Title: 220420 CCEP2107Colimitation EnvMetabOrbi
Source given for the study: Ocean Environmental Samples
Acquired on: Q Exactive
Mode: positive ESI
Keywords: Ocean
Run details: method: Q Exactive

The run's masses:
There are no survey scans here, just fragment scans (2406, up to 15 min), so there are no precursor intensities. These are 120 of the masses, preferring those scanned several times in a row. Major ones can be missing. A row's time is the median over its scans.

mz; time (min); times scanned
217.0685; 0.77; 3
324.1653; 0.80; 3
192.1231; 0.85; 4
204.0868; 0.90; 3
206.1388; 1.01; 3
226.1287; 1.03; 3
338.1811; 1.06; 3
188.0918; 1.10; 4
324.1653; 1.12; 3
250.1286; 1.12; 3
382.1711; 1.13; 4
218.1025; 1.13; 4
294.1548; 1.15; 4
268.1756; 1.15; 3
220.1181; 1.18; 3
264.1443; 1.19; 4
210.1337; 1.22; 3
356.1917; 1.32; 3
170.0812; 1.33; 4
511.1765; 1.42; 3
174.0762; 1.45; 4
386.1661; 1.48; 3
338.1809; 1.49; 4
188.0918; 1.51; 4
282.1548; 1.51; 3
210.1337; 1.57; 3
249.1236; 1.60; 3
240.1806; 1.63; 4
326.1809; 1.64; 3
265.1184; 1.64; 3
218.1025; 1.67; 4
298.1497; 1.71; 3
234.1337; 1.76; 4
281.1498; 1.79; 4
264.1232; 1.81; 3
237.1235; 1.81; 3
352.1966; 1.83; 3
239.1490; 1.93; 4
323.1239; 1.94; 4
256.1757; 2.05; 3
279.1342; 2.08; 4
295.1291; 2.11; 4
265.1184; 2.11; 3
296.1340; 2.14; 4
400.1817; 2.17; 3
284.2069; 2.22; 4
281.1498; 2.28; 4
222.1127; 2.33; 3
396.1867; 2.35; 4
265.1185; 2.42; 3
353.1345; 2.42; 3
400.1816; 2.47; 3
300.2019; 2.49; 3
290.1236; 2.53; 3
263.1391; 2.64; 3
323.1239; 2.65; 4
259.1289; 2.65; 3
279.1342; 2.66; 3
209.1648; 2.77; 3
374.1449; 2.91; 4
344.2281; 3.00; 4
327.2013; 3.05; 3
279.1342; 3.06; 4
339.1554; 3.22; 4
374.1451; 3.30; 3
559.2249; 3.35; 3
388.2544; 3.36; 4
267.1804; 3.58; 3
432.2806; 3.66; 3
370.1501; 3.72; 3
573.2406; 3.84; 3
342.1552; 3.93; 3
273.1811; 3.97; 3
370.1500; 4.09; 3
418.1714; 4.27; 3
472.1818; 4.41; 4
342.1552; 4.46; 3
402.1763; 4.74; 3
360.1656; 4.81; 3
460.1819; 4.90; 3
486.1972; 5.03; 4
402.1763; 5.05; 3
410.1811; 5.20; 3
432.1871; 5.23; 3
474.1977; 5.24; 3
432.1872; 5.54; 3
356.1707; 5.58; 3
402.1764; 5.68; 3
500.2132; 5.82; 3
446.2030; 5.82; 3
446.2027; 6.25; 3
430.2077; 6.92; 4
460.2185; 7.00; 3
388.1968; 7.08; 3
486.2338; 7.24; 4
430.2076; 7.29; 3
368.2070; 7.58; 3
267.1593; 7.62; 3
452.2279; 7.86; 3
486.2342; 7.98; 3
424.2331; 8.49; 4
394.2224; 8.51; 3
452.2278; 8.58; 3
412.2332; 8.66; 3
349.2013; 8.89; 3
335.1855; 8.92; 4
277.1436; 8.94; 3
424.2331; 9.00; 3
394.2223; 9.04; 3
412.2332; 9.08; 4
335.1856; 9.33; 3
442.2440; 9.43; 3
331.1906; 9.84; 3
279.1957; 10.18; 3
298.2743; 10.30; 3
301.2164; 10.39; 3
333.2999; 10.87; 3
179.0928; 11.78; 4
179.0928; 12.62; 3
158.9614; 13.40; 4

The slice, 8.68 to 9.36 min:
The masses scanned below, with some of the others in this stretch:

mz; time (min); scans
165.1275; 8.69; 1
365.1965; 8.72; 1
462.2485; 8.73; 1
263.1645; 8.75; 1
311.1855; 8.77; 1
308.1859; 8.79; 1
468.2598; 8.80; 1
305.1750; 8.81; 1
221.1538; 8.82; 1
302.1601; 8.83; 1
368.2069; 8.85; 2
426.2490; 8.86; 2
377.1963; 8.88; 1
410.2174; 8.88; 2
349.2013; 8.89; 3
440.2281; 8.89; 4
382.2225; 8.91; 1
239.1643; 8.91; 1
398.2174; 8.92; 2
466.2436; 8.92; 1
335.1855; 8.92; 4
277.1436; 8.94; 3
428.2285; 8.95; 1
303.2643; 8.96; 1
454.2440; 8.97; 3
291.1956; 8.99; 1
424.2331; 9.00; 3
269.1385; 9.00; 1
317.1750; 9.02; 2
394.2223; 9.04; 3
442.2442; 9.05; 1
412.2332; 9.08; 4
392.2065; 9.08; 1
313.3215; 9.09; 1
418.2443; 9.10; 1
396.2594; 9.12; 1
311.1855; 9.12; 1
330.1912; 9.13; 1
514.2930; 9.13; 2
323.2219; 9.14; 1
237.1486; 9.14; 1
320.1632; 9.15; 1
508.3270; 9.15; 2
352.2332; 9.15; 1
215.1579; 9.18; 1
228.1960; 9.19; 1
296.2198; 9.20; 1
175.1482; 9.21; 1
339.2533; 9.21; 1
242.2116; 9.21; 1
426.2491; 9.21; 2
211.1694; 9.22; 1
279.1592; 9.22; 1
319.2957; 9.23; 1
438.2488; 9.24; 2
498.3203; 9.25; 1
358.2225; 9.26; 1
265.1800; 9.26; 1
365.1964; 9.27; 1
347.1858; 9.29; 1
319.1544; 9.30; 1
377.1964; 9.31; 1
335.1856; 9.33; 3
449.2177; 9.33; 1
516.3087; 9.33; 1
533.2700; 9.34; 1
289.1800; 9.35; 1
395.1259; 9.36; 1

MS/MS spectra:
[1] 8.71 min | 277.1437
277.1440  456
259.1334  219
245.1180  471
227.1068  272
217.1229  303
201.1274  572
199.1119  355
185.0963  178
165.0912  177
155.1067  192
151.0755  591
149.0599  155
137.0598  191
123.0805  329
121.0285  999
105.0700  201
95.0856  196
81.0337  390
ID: Composition C16H21O4+; not identified further. Confidence 1.00.
Peak assignments:
81.0337 C5H5O+
95.0856 C7H11+
105.0700 C8H9+
121.0285 C7H5O2+
123.0805 C8H11O+
137.0598 C8H9O2+
149.0599 C9H9O2+
151.0755 C9H11O2+
155.1067 C9H15O2+
165.0912 C10H13O2+
185.0963 C13H13O+ loss of C3H8O3
199.1119 C14H15O+ loss of C2H6O3
201.1274 C14H17O+ loss of C2H4O3
217.1229 C14H17O2+ loss of C2H4O2
227.1068 C15H15O2+
245.1180 C15H17O3+ loss of CH4O
259.1334 C16H19O3+ loss of H2O
277.1440 C16H21O4+ precursor

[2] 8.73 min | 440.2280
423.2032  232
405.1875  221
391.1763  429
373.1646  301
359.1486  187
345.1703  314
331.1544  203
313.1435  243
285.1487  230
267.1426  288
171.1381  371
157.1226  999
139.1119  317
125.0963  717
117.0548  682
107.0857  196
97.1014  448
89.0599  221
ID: Ion C22H34NO8+, likely [M+NH4]+ of C22H30O8; structure open. Confidence 0.97.
Peak assignments:
89.0599 C4H9O2+
97.1014 C7H13+
107.0857 C8H11+
117.0548 C5H9O3+
125.0963 C8H13O+
139.1119 C9H15O+
157.1226 C9H17O2+
171.1381 C10H19O2+
313.1435 C19H21O4+
331.1544 C19H23O5+
345.1703 C20H25O5+
359.1486 C20H23O6+
373.1646 C21H25O6+
391.1763 C21H27O7+

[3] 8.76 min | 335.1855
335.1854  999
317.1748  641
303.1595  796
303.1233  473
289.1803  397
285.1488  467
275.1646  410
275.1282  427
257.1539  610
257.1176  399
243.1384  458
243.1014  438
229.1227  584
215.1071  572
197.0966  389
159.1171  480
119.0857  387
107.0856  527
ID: Composition C19H27O5+; not identified further. Confidence 1.00.
Peak assignments:
107.0856 C8H11+
119.0857 C9H11+
159.1171 C12H15+
215.1071 C14H15O2+
229.1227 C15H17O2+
243.1384 C16H19O2+ loss of C3H8O3
257.1176 C16H17O3+
257.1539 C17H21O2+ loss of C2H6O3
275.1282 C16H19O4+ loss of C3H8O
275.1646 C17H23O3+ loss of C2H4O2
285.1488 C18H21O3+
289.1803 C18H25O3+ loss of CH2O2
303.1595 C18H23O4+ loss of CH4O
317.1748 C19H25O4+ loss of H2O
335.1854 C19H27O5+ precursor

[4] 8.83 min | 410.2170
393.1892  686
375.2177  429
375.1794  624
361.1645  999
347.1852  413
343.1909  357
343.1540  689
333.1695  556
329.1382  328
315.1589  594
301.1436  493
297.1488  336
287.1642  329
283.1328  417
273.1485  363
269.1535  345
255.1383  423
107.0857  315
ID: Ion C21H32NO7+, likely [M+NH4]+ of C21H28O7; structure open. Confidence 0.97.
Peak assignments:
107.0857 C8H11+
269.1535 C18H21O2+
273.1485 C17H21O3+
283.1328 C18H19O3+
287.1642 C18H23O3+
297.1488 C19H21O3+
301.1436 C18H21O4+
315.1589 C19H23O4+
329.1382 C19H21O5+
333.1695 C19H25O5+ loss of C2H7NO2
343.1540 C20H23O5+
347.1852 C20H27O5+ loss of CH5NO2
361.1645 C20H25O6+

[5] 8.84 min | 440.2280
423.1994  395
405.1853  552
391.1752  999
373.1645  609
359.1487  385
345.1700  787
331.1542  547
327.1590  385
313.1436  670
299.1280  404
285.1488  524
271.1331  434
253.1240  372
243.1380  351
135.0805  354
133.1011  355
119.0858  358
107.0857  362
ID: Ion C22H34NO8+, likely [M+NH4]+ of C22H30O8; structure open. Confidence 0.97.
Peak assignments:
107.0857 C8H11+
119.0858 C9H11+
133.1011 C10H13+
135.0805 C9H11O+
243.1380 C16H19O2+
313.1436 C19H21O4+
327.1590 C20H23O4+
331.1542 C19H23O5+
345.1700 C20H25O5+
359.1487 C20H23O6+
373.1645 C21H25O6+
391.1752 C21H27O7+

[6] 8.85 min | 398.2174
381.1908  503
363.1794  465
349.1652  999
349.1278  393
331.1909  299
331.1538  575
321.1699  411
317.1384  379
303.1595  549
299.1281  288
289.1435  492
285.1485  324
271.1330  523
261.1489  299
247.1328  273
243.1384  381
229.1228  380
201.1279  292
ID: Ion C20H32NO7+, likely [M+NH4]+ of C20H28O7; structure open. Confidence 0.97.
Peak assignments:
201.1279 C14H17O+
247.1328 C15H19O3+
261.1489 C16H21O3+
271.1330 C17H19O3+
285.1485 C18H21O3+
289.1435 C17H21O4+
299.1281 C18H19O4+
303.1595 C18H23O4+
317.1384 C18H21O5+
321.1699 C18H25O5+ loss of C2H7NO2
331.1538 C19H23O5+
349.1652 C19H25O6+
381.1908 C20H29O7+ loss of NH3

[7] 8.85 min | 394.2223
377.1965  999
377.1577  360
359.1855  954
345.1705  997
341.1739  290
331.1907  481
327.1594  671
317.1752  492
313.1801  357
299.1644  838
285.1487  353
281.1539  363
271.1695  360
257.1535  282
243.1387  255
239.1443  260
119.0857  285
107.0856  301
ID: Ion C21H32NO6+, likely [M+NH4]+ of C21H28O6; structure open. Confidence 0.96.
Peak assignments:
107.0856 C8H11+
119.0857 C9H11+
243.1387 C16H19O2+
257.1535 C17H21O2+
271.1695 C18H23O2+
281.1539 C19H21O2+
285.1487 C18H21O3+
299.1644 C19H23O3+
313.1801 C20H25O3+
317.1752 C19H25O4+ loss of C2H7NO2
327.1594 C20H23O4+
331.1907 C20H27O4+ loss of CH5NO2
345.1705 C20H25O5+
359.1855 C21H27O5+ loss of H2O + NH3
377.1965 C21H29O6+ loss of NH3

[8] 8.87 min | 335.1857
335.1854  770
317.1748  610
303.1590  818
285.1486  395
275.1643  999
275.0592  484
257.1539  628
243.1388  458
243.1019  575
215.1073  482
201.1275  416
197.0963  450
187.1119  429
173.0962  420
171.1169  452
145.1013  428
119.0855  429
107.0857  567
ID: Composition C19H27O5+; not identified further. Confidence 1.00.
Peak assignments:
107.0857 C8H11+
119.0855 C9H11+
145.1013 C11H13+
171.1169 C13H15+
173.0962 C12H13O+
187.1119 C13H15O+
201.1275 C14H17O+
215.1073 C14H15O2+
243.1388 C16H19O2+ loss of C3H8O3
257.1539 C17H21O2+ loss of C2H6O3
275.1643 C17H23O3+ loss of C2H4O2
285.1486 C18H21O3+
303.1590 C18H23O4+ loss of CH4O
317.1748 C19H25O4+ loss of H2O
335.1854 C19H27O5+ precursor

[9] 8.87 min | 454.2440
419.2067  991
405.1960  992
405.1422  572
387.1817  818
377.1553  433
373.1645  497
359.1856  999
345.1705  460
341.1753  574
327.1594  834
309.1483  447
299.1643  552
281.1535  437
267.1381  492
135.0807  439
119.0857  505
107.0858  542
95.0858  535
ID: Ion C23H36NO8+, likely [M+NH4]+ of C23H32O8; structure open. Confidence 0.95.
Peak assignments:
95.0858 C7H11+
107.0858 C8H11+
119.0857 C9H11+
135.0807 C9H11O+
309.1483 C20H21O3+
327.1594 C20H23O4+
341.1753 C21H25O4+
345.1705 C20H25O5+
359.1856 C21H27O5+
373.1645 C21H25O6+
387.1817 C22H27O6+
419.2067 C23H31O7+ loss of H2O + NH3

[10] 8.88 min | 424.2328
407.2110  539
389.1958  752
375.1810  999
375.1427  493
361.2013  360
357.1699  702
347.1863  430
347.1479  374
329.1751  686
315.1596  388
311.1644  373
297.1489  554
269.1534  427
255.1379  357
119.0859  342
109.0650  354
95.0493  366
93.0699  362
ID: Ion C22H34NO7+, likely [M+NH4]+ of C22H30O7; structure open. Confidence 0.93.
Peak assignments:
93.0699 C7H9+
95.0493 C6H7O+
109.0650 C7H9O+
119.0859 C9H11+
297.1489 C19H21O3+
311.1644 C20H23O3+
315.1596 C19H23O4+
329.1751 C20H25O4+
347.1863 C20H27O5+ loss of C2H7NO2
357.1699 C21H25O5+
361.2013 C21H29O5+ loss of CH5NO2
375.1810 C21H27O6+
389.1958 C22H29O6+ loss of H2O + NH3

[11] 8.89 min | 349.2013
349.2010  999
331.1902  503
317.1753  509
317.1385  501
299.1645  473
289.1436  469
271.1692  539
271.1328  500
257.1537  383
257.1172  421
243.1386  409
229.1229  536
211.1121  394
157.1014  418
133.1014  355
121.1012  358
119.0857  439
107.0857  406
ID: Composition C20H29O5+; not identified further. Confidence 1.00.
Peak assignments:
107.0857 C8H11+
119.0857 C9H11+
121.1012 C9H13+
133.1014 C10H13+
157.1014 C12H13+
229.1229 C15H17O2+
243.1386 C16H19O2+
257.1537 C17H21O2+ loss of C3H8O3
271.1328 C17H19O3+
271.1692 C18H23O2+ loss of C2H6O3
289.1436 C17H21O4+ loss of C3H8O
299.1645 C19H23O3+
317.1753 C19H25O4+ loss of CH4O
331.1902 C20H27O4+ loss of H2O
349.2010 C20H29O5+ precursor

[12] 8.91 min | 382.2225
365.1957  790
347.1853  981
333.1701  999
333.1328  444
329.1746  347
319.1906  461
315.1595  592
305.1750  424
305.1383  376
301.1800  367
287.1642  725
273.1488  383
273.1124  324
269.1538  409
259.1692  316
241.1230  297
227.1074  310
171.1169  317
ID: Ion C20H32NO6+, likely [M+NH4]+ of C20H28O6; structure open. Confidence 0.96.
Peak assignments:
171.1169 C13H15+
259.1692 C17H23O2+
269.1538 C18H21O2+
273.1488 C17H21O3+
287.1642 C18H23O3+
301.1800 C19H25O3+
305.1383 C17H21O5+
305.1750 C18H25O4+ loss of C2H7NO2
315.1595 C19H23O4+
319.1906 C19H27O4+ loss of CH5NO2
329.1746 C20H25O4+ loss of 2 H2O + NH3
333.1701 C19H25O5+
347.1853 C20H27O5+ loss of H2O + NH3
365.1957 C20H29O6+ loss of NH3

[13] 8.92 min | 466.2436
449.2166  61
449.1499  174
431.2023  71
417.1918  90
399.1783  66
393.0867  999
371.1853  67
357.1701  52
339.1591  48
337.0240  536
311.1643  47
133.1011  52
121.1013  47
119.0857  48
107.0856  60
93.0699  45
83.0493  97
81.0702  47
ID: Ion C24H36NO8+, likely [M+NH4]+ of C24H32O8; structure open. Some main peaks are unassigned, so the spectrum may be mixed.

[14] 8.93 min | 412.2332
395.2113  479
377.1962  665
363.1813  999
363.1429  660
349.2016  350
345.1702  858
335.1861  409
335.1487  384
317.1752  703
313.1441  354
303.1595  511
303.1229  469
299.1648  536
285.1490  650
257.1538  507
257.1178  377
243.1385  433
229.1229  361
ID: Ion C21H34NO7+, likely [M+NH4]+ of C21H30O7; structure open. Confidence 0.99.
Peak assignments:
285.1490 C18H21O3+
299.1648 C19H23O3+
303.1595 C18H23O4+
313.1441 C19H21O4+
317.1752 C19H25O4+
335.1487 C18H23O6+
335.1861 C19H27O5+ loss of C2H7NO2
345.1702 C20H25O5+
349.2016 C20H29O5+ loss of CH5NO2
363.1813 C20H27O6+
377.1962 C21H29O6+ loss of H2O + NH3

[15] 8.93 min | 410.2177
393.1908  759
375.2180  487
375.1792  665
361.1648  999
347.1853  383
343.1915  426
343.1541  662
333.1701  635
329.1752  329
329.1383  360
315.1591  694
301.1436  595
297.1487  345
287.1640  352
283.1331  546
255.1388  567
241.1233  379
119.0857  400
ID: Ion C21H32NO7+, likely [M+NH4]+ of C21H28O7; structure open. Confidence 0.96.
Peak assignments:
119.0857 C9H11+
283.1331 C18H19O3+
287.1640 C18H23O3+
297.1487 C19H21O3+
301.1436 C18H21O4+
315.1591 C19H23O4+
329.1383 C19H21O5+
329.1752 C20H25O4+
333.1701 C19H25O5+ loss of C2H7NO2
343.1541 C20H23O5+
347.1853 C20H27O5+ loss of CH5NO2
361.1648 C20H25O6+
393.1908 C21H29O7+ loss of NH3

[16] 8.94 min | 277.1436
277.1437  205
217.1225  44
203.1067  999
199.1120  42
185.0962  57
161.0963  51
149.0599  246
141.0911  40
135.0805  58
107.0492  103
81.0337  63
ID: Composition C16H21O4+; not identified further. Confidence 1.00.
Peak assignments:
81.0337 C5H5O+
107.0492 C7H7O+
135.0805 C9H11O+
141.0911 C8H13O2+
149.0599 C9H9O2+
161.0963 C11H13O+
185.0962 C13H13O+ loss of C3H8O3
199.1120 C14H15O+ loss of C2H6O3
203.1067 C13H15O2+ loss of C3H6O2
217.1225 C14H17O2+ loss of C2H4O2
277.1437 C16H21O4+ precursor

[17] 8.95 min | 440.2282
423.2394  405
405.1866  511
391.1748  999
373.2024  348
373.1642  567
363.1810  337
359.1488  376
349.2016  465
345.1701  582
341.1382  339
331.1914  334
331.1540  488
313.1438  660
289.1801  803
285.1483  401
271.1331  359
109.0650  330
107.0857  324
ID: Ion C22H34NO8+, likely [M+NH4]+ of C22H30O8; structure open. Confidence 0.92.
Peak assignments:
107.0857 C8H11+
109.0650 C7H9O+
289.1801 C18H25O3+
313.1438 C19H21O4+
331.1540 C19H23O5+
331.1914 C20H27O4+
341.1382 C20H21O5+
345.1701 C20H25O5+
349.2016 C20H29O5+ loss of C2H5NO3
359.1488 C20H23O6+
363.1810 C20H27O6+ loss of C2H7NO2
373.1642 C21H25O6+
391.1748 C21H27O7+

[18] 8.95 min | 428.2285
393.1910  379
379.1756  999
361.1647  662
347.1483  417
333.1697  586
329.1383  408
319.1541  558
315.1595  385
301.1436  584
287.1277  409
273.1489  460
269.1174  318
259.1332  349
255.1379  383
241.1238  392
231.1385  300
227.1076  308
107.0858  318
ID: Ion C21H34NO8+, likely [M+NH4]+ of C21H30O8; structure open. Confidence 0.95.
Peak assignments:
107.0858 C8H11+
227.1076 C15H15O2+
231.1385 C15H19O2+
301.1436 C18H21O4+
315.1595 C19H23O4+
319.1541 C18H23O5+
329.1383 C19H21O5+
333.1697 C19H25O5+
347.1483 C19H23O6+
361.1647 C20H25O6+
379.1756 C20H27O7+
393.1910 C21H29O7+ loss of H2O + NH3

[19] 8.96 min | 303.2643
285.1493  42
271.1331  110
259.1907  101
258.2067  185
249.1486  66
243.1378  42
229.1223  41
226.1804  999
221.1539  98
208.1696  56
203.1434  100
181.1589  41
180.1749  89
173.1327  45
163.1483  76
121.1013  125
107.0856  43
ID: Ion formula probably C16H35N2O3+. Confidence 0.60.
Peak assignments:
107.0856 C8H11+
121.1013 C9H13+
163.1483 C12H19+
208.1696 C13H22NO+
226.1804 C13H24NO2+
258.2067 C14H28NO3+ loss of C2H7N

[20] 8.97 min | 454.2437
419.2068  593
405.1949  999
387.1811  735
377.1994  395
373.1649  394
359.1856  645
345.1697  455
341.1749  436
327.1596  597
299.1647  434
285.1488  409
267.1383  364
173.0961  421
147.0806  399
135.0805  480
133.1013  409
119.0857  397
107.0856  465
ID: Ion C23H36NO8+, likely [M+NH4]+ of C23H32O8; structure open. Confidence 0.94.
Peak assignments:
107.0856 C8H11+
119.0857 C9H11+
133.1013 C10H13+
135.0805 C9H11O+
147.0806 C10H11O+
173.0961 C12H13O+
327.1596 C20H23O4+
341.1749 C21H25O4+
345.1697 C20H25O5+
359.1856 C21H27O5+
373.1649 C21H25O6+
387.1811 C22H27O6+
419.2068 C23H31O7+ loss of H2O + NH3

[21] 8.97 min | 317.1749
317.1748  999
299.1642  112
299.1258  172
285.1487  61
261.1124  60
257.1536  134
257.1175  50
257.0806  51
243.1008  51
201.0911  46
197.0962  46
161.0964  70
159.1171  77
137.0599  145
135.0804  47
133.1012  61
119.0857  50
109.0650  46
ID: Composition C19H25O4+; not identified further. Confidence 1.00.
Peak assignments:
109.0650 C7H9O+
119.0857 C9H11+
133.1012 C10H13+
135.0804 C9H11O+
137.0599 C8H9O2+
159.1171 C12H15+
161.0964 C11H13O+
197.0962 C14H13O+
201.0911 C13H13O2+
243.1008 C15H15O3+ loss of C4H10O
257.1175 C16H17O3+ loss of C3H8O
257.1536 C17H21O2+ loss of C2H4O2
261.1124 C15H17O4+ loss of C4H8
285.1487 C18H21O3+ loss of CH4O
299.1642 C19H23O3+ loss of H2O
317.1748 C19H25O4+ precursor

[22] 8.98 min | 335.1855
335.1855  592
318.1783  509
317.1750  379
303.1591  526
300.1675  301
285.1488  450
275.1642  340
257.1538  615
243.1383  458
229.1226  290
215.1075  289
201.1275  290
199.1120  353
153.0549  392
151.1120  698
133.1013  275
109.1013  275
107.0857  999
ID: Composition C19H27O5+; not identified further. Confidence 1.00.
Peak assignments:
107.0857 C8H11+
109.1013 C8H13+
133.1013 C10H13+
151.1120 C10H15O+
153.0549 C8H9O3+
199.1120 C14H15O+
201.1275 C14H17O+
215.1075 C14H15O2+
229.1226 C15H17O2+
243.1383 C16H19O2+ loss of C3H8O3
257.1538 C17H21O2+ loss of C2H6O3
275.1642 C17H23O3+ loss of C2H4O2
285.1488 C18H21O3+
303.1591 C18H23O4+ loss of CH4O
317.1750 C19H25O4+ loss of H2O
335.1855 C19H27O5+ precursor

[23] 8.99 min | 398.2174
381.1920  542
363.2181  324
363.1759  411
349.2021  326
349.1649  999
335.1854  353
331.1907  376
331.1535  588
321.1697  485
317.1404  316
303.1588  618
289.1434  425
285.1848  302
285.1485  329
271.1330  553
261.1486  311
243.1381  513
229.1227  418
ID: Ion C20H32NO7+, likely [M+NH4]+ of C20H28O7; structure open. Confidence 0.94.
Peak assignments:
261.1486 C16H21O3+
271.1330 C17H19O3+
285.1485 C18H21O3+
285.1848 C19H25O2+
289.1434 C17H21O4+
303.1588 C18H23O4+
321.1697 C18H25O5+ loss of C2H7NO2
331.1535 C19H23O5+
335.1854 C19H27O5+ loss of CH5NO2
349.1649 C19H25O6+
381.1920 C20H29O7+ loss of NH3

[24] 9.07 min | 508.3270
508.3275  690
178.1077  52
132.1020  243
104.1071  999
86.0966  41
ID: Tentatively CCC=CCC=CCC=CCC=CCC=CCC(=O)OCC(O)COC(OCC[N+](C)(C)C)C(=O)[O-] or a related isomer (C28H45NO7, [M+H]+). Confidence 0.68.
Peak assignments:
86.0966 C5H12N+
104.1071 C5H14NO+
132.1020 C6H14NO2+
178.1077 C7H16NO4+
508.3275 C28H46NO7+ precursor

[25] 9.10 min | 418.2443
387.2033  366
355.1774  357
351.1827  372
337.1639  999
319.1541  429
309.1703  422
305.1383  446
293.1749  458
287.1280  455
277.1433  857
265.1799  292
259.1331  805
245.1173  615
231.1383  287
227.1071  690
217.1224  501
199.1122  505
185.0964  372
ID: Ion C20H36NO8+, likely [M+NH4]+ of C20H32O8; structure open. Confidence 0.96.
Peak assignments:
185.0964 C13H13O+
199.1122 C14H15O+
217.1224 C14H17O2+
227.1071 C15H15O2+
265.1799 C16H25O3+
287.1280 C17H19O4+
293.1749 C17H25O4+
305.1383 C17H21O5+
309.1703 C17H25O5+
319.1541 C18H23O5+

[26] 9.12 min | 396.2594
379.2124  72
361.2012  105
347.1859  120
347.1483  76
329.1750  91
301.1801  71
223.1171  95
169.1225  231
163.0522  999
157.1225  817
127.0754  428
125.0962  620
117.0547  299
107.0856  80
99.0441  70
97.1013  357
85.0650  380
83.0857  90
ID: Ion C18H38NO8+, likely [M+NH4]+ of C18H34O8; structure open. This scan alone may not settle the call. Confidence 0.92.
Peak assignments:
83.0857 C6H11+
85.0650 C5H9O+
97.1013 C7H13+
99.0441 C5H7O2+
107.0856 C8H11+
117.0547 C5H9O3+
125.0962 C8H13O+
127.0754 C7H11O2+
157.1225 C9H17O2+
169.1225 C10H17O2+
223.1171 C9H19O6+

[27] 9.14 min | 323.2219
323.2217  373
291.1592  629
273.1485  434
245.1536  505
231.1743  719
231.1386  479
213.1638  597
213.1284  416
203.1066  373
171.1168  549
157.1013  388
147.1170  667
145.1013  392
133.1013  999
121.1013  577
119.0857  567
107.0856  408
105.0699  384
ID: Tentatively the lipid MG 16:4 (C19H30O4, [M+H]+). Confidence 0.51.
Peak assignments:
105.0699 C8H9+
107.0856 C8H11+
119.0857 C9H11+
121.1013 C9H13+
133.1013 C10H13+
145.1013 C11H13+
147.1170 C11H15+
157.1013 C12H13+
171.1168 C13H15+
213.1638 C16H21+
231.1743 C16H23O+ loss of C3H8O3
245.1536 C16H21O2+
323.2217 C19H31O4+ precursor

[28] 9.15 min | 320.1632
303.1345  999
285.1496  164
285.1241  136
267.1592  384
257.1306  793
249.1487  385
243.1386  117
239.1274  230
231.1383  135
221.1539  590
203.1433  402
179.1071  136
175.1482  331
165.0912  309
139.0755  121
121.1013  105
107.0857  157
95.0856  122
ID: Composition C15H27ClNO4+; not identified further. Confidence 0.99.
Peak assignments:
95.0856 C7H11+
107.0857 C8H11+
121.1013 C9H13+
139.0755 C8H11O2+
165.0912 C10H13O2+
175.1482 C13H19+
203.1433 C14H19O+
221.1539 C14H21O2+
257.1306 C14H22ClO2+ loss of CH5NO2
285.1496 C15H24ClNO2+•

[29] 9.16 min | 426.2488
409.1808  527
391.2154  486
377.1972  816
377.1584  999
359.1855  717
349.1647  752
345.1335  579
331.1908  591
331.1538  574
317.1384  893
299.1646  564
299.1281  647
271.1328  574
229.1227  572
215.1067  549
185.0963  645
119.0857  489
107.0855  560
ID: Ion C22H36NO7+, likely [M+NH4]+ of C22H32O7; structure open. Confidence 0.96.
Peak assignments:
107.0855 C8H11+
119.0857 C9H11+
185.0963 C13H13O+
215.1067 C14H15O2+
229.1227 C15H17O2+
299.1646 C19H23O3+
331.1538 C19H23O5+
331.1908 C20H27O4+
349.1647 C19H25O6+
359.1855 C21H27O5+
377.1972 C21H29O6+

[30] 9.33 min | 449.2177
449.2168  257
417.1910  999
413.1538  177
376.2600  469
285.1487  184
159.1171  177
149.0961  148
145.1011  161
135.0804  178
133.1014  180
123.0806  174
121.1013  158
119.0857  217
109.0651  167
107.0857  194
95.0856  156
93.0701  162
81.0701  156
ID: Ion C24H33O8+, likely [M+H]+ of C24H32O8; structure open. Confidence 0.84.
Peak assignments:
81.0701 C6H9+
93.0701 C7H9+
95.0856 C7H11+
107.0857 C8H11+
109.0651 C7H9O+
119.0857 C9H11+
121.1013 C9H13+
123.0806 C8H11O+
133.1014 C10H13+
135.0804 C9H11O+
145.1011 C11H13+
149.0961 C10H13O+
159.1171 C12H15+
285.1487 C18H21O3+
417.1910 C23H29O7+ loss of CH4O
449.2168 C24H33O8+ precursor

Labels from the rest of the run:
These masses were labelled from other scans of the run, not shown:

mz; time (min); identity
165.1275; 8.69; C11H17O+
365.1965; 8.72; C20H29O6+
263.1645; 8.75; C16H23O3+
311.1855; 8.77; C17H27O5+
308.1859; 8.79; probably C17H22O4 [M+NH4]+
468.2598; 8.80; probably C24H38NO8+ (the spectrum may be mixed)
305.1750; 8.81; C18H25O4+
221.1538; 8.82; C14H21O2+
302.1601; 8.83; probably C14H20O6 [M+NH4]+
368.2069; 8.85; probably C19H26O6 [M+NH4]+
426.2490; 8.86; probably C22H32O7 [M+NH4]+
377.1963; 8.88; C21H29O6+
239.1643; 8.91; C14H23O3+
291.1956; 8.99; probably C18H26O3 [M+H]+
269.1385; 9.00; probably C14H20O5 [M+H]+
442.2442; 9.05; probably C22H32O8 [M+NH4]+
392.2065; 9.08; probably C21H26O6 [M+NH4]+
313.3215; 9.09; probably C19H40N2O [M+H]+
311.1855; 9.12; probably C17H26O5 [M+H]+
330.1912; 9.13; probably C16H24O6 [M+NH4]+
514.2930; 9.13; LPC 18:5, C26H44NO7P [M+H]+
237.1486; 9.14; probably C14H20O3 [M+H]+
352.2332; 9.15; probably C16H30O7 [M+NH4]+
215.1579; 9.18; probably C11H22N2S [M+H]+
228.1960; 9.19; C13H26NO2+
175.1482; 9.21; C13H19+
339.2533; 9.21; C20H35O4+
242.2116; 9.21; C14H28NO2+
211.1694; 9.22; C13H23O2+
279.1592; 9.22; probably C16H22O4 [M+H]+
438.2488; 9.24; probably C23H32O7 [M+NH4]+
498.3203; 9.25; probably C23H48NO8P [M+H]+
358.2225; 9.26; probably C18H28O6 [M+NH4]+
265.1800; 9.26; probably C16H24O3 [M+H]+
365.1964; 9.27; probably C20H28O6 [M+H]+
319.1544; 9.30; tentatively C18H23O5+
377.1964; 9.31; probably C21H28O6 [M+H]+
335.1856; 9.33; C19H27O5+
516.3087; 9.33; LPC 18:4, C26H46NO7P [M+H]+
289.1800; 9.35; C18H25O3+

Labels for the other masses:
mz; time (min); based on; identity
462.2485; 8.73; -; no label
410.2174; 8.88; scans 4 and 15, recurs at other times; probably C21H28O7 [M+NH4]+ (perhaps background, or a peak's tail)
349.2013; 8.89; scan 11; C20H29O5+
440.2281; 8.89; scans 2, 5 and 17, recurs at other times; probably C22H30O8 [M+NH4]+ (perhaps background, or a peak's tail)
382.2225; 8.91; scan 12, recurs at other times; probably C20H28O6 [M+NH4]+ (perhaps background, or a peak's tail)
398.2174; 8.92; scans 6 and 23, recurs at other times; probably C20H28O7 [M+NH4]+ (perhaps background, or a peak's tail)
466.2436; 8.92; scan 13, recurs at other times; probably C24H32O8 [M+NH4]+ (the spectrum may be mixed) (perhaps background, or a peak's tail)
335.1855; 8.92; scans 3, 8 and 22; C19H27O5+
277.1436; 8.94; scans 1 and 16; C16H21O4+
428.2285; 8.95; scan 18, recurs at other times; probably C21H30O8 [M+NH4]+ (perhaps background, or a peak's tail)
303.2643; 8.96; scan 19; tentatively C16H35N2O3+
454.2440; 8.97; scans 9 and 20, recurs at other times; probably C23H32O8 [M+NH4]+ (perhaps background, or a peak's tail)
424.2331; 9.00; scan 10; probably C22H30O7 [M+NH4]+
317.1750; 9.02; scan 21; C19H25O4+
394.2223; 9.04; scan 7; probably C21H28O6 [M+NH4]+
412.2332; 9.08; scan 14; probably C21H30O7 [M+NH4]+
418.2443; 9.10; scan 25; probably C20H32O8 [M+NH4]+
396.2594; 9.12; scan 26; probably C18H34O8 [M+NH4]+
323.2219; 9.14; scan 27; tentatively MG 16:4, C19H30O4 [M+H]+
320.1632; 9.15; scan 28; C15H27ClNO4+
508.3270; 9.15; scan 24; tentatively CCC=CCC=CCC=CCC=CCC=CCC(=O)OCC(O)COC(OCC[N+](C)(C)C)C(=O)[O-] or an isomer, C28H45NO7 [M+H]+
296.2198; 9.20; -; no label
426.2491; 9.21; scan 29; probably C22H32O7 [M+NH4]+
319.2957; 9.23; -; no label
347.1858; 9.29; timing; probably [M+H-H2O]+ of the molecule that gives 365.1964 (C20H28O6)
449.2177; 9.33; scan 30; probably C24H32O8 [M+H]+
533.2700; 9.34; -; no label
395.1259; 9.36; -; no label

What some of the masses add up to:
- At 9.27 min, 2 masses probably come from one molecule, C20H28O6: 365.1964 [M+H]+ and 347.1858 [M+H-H2O]+.